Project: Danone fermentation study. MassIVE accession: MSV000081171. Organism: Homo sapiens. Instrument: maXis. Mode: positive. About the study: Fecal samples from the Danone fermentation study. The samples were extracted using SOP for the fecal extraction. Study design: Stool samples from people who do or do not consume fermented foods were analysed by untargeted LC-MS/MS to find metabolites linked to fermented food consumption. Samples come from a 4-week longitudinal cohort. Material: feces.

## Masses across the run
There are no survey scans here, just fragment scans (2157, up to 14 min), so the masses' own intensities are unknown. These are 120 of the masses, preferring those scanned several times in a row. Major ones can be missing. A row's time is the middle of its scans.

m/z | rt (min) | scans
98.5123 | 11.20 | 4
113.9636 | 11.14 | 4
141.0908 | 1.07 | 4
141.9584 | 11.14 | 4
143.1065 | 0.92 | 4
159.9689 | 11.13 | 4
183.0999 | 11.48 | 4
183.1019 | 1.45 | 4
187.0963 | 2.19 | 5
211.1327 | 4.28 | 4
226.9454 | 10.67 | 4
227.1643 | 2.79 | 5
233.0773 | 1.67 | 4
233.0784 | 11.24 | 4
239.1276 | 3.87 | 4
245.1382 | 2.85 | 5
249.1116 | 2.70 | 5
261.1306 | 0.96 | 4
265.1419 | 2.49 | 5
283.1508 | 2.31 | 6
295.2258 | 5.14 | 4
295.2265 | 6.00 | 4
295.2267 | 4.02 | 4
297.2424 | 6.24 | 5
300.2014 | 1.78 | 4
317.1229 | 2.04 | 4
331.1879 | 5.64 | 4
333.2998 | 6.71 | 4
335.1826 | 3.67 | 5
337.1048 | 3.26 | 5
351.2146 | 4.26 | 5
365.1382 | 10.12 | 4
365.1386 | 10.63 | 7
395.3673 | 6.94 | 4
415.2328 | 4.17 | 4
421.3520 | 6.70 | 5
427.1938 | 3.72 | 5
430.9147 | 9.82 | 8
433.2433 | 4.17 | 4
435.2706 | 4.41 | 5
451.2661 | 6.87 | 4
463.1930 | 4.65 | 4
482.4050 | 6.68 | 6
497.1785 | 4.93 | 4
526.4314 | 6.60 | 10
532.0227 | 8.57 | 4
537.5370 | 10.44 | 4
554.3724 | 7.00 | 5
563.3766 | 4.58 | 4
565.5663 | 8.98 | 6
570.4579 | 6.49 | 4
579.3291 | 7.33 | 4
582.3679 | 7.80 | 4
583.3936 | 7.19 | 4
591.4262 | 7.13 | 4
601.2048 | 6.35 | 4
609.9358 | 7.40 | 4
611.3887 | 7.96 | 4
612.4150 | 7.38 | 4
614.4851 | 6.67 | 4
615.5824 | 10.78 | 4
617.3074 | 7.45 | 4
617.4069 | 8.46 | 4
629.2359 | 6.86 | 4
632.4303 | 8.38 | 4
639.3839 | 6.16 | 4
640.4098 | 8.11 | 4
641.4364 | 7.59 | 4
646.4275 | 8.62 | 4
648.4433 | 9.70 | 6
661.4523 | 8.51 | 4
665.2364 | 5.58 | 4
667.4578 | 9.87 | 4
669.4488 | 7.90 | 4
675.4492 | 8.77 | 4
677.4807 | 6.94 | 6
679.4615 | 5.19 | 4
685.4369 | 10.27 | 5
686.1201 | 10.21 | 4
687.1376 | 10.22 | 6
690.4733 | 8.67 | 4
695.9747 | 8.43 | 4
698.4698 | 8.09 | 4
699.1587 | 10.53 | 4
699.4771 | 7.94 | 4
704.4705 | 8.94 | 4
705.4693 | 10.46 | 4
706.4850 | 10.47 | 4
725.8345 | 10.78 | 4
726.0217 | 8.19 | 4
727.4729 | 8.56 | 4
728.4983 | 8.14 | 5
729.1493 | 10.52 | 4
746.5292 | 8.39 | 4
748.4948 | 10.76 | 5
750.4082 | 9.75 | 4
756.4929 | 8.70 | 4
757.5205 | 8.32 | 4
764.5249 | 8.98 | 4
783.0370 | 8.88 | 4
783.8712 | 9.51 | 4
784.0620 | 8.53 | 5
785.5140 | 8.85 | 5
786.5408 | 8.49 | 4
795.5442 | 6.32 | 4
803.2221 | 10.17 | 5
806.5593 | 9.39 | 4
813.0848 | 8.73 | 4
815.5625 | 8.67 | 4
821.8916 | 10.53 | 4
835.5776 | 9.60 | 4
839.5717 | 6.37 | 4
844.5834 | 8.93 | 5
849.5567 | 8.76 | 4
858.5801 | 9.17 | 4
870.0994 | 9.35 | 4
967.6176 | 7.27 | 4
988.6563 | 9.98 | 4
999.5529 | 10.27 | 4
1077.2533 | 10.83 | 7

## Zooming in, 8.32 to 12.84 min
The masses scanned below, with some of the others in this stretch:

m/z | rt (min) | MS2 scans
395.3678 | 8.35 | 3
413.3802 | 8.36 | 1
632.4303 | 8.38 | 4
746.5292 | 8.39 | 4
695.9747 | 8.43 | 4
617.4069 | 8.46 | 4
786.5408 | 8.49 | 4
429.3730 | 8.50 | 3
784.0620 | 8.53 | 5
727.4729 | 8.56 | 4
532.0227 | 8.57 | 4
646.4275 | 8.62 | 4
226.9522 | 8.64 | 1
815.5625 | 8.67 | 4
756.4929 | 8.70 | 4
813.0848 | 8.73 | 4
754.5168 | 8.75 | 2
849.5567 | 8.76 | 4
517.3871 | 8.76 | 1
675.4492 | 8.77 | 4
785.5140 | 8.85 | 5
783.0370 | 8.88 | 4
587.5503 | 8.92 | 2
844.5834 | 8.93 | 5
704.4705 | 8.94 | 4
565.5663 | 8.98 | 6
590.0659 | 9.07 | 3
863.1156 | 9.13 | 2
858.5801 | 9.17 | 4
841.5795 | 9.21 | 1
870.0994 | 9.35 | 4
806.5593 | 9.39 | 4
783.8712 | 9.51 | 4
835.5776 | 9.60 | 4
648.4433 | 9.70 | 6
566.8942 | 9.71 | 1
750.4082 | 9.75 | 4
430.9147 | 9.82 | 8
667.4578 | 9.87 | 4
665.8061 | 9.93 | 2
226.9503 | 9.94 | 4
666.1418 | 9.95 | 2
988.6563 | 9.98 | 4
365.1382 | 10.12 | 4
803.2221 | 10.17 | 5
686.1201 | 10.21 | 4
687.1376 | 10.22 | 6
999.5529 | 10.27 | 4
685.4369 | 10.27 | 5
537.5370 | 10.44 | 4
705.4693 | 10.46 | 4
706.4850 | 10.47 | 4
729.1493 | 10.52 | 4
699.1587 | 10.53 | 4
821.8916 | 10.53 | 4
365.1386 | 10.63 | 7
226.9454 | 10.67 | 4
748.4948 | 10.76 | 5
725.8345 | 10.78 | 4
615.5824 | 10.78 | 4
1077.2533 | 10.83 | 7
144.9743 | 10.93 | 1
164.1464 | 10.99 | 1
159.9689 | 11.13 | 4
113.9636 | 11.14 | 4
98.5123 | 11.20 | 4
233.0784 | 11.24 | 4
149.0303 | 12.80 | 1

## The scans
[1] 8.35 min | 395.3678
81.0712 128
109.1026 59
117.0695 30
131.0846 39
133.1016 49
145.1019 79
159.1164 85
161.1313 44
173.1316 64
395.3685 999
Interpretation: Best ion formula, uncertain: C29H47+.

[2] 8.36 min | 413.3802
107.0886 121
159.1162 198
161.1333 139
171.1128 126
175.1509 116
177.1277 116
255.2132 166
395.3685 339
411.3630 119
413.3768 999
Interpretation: The ion is C29H49O+. A better scan would help confirm this.

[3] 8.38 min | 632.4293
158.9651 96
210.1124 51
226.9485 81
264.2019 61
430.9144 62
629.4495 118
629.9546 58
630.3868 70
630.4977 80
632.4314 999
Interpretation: Best ion formula, uncertain: C33H63NO8P+. A better scan would help confirm this.

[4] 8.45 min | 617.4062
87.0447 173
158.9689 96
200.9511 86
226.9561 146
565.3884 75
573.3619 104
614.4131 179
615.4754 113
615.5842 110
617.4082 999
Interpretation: Best ion formula, uncertain: C36H57O8+. A better scan would help confirm this.

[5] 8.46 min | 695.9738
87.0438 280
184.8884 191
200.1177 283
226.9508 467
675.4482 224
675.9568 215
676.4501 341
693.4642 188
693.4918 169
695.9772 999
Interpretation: By mass alone: 87.0438 C4H7O2+.

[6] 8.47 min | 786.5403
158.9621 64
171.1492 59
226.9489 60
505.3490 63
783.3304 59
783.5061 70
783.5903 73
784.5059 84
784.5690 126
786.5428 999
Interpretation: Best ion formula, uncertain: C46H77NO7P+. A better scan would help confirm this.

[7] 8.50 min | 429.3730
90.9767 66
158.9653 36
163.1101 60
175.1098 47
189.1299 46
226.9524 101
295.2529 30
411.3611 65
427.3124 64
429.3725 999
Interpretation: Best ion formula, uncertain: C29H49O2+.

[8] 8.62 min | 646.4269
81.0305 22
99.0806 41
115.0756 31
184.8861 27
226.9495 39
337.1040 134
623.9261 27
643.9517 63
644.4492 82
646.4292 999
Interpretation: By mass alone: 115.0756 C6H11O2+, 99.0806 C6H11O+.

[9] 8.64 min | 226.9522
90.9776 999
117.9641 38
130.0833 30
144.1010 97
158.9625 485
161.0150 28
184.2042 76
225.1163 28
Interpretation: Likely salt cluster ion. Confidence 0.97.

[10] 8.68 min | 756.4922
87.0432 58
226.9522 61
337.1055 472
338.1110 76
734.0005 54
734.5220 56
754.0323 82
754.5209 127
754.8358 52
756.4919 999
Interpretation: Best ion formula, uncertain: C40H70NO12+. A better scan would help confirm this. Confidence 0.83.
Assigned peaks:
- 87.0432: C4H7O2+
- 337.1055: C20H17O5+
- 756.4919: C40H70NO12+ precursor

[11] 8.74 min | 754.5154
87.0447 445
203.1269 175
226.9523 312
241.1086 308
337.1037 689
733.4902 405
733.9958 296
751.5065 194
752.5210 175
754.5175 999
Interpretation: By mass alone: 87.0447 C4H7O2+.

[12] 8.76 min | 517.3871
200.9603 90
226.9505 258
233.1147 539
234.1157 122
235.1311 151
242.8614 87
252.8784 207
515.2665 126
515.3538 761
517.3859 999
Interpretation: Best ion formula, uncertain: C30H54NaO5+. A better scan would help confirm this.

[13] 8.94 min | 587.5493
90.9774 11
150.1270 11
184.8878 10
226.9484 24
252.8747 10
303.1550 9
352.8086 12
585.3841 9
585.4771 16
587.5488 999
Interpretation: Best ion formula, uncertain: C36H72N2NaO2+. Another ion of the same compound would help confirm this.

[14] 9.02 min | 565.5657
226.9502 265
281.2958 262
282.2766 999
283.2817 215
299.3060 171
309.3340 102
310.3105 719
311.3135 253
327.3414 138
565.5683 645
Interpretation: The ion is C36H73N2O2+. A better scan would help confirm this.

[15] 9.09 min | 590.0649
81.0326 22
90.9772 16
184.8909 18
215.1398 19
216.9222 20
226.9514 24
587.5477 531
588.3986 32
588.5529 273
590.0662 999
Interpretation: Likely inorganic or metal-containing ion. A better scan would help confirm this. Confidence 0.78.

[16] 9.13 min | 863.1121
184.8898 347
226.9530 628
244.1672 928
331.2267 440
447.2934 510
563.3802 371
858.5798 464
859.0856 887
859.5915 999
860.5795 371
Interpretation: Unknown.

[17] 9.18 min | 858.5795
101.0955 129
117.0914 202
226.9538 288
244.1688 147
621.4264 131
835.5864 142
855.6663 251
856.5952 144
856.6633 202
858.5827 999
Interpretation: By mass alone: 117.0914 C6H13O2+.

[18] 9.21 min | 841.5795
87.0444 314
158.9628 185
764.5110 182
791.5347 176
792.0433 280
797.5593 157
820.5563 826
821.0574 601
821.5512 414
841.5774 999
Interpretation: By mass alone: 87.0444 C4H7O2+.

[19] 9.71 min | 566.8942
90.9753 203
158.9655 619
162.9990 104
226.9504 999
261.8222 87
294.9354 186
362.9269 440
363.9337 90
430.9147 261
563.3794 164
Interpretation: Likely inorganic or metal-containing ion. Confidence 0.80.

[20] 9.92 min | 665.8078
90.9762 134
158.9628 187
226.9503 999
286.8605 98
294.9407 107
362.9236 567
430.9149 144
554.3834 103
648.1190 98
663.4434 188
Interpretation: Likely inorganic or metal-containing ion. A better scan would help confirm this. Confidence 0.73.

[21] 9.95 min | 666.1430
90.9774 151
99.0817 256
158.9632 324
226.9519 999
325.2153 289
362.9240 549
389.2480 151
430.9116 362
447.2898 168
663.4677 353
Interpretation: Likely inorganic or metal-containing ion. Confidence 0.80.

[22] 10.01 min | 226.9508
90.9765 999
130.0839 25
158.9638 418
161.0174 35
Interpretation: Likely salt cluster ion. Confidence 0.80.

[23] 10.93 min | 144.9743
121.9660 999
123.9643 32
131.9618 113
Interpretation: Likely inorganic or metal-containing ion. Confidence 0.80.

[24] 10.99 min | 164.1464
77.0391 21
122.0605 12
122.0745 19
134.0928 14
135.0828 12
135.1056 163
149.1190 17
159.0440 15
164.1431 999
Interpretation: No confident match or formula.

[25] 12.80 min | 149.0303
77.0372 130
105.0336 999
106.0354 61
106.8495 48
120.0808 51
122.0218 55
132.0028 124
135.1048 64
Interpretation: Precursor loses NH3 to 132.0028.

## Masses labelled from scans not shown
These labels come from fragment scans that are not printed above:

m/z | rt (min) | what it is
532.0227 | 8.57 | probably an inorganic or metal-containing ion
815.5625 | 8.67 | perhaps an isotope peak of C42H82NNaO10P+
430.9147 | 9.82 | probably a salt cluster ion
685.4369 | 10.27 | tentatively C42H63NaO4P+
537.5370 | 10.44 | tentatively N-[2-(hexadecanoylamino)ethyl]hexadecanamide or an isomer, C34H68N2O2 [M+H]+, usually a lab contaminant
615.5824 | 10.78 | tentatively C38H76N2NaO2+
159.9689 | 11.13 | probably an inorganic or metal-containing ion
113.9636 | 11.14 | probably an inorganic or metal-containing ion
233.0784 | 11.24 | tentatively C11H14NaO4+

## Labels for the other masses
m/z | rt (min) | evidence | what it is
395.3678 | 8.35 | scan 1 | tentatively C29H47+
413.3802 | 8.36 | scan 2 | probably C29H49O+
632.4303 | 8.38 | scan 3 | tentatively C33H63NO8P+
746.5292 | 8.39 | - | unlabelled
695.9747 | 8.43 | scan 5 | unlabelled
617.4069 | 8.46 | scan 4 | tentatively C36H57O8+
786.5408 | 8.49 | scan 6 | tentatively C46H77NO7P+
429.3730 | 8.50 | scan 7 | tentatively C29H49O2+
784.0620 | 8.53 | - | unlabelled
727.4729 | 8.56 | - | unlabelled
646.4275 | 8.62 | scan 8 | unlabelled
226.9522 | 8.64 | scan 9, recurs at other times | probably a salt cluster ion (perhaps background, or a peak's tail)
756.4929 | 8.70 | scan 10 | tentatively C40H70NO12+
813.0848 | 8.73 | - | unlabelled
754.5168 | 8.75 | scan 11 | unlabelled
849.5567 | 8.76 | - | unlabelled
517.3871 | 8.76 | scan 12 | tentatively C30H54NaO5+
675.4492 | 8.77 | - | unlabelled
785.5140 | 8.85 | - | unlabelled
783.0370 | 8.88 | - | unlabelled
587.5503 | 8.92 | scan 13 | tentatively C36H72N2NaO2+
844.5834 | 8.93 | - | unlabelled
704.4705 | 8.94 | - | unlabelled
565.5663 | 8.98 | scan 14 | probably C36H73N2O2+
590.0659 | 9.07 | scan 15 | probably an inorganic or metal-containing ion
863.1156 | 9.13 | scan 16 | unlabelled
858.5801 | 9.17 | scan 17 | unlabelled
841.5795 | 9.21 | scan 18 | unlabelled
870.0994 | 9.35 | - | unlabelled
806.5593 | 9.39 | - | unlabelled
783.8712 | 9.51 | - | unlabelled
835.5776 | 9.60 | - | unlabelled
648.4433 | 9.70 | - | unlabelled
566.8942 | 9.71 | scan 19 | probably an inorganic or metal-containing ion
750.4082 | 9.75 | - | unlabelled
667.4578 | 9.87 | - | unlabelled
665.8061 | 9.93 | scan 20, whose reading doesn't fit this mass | unlabelled
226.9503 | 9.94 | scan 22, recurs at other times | probably a salt cluster ion (perhaps background, or a peak's tail)
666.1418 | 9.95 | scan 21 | probably an inorganic or metal-containing ion
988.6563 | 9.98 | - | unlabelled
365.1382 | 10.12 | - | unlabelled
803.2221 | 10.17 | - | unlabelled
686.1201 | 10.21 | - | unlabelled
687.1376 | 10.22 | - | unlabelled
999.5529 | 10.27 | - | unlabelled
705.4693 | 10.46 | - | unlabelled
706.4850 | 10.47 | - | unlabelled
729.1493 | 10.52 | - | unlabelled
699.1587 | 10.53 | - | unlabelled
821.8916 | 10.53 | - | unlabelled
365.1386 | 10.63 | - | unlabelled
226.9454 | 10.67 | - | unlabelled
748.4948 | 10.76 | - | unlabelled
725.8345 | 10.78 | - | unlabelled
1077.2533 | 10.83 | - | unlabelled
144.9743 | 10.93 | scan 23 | probably an inorganic or metal-containing ion
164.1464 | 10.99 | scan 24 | unlabelled
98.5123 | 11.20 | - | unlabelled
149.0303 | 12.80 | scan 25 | unlabelled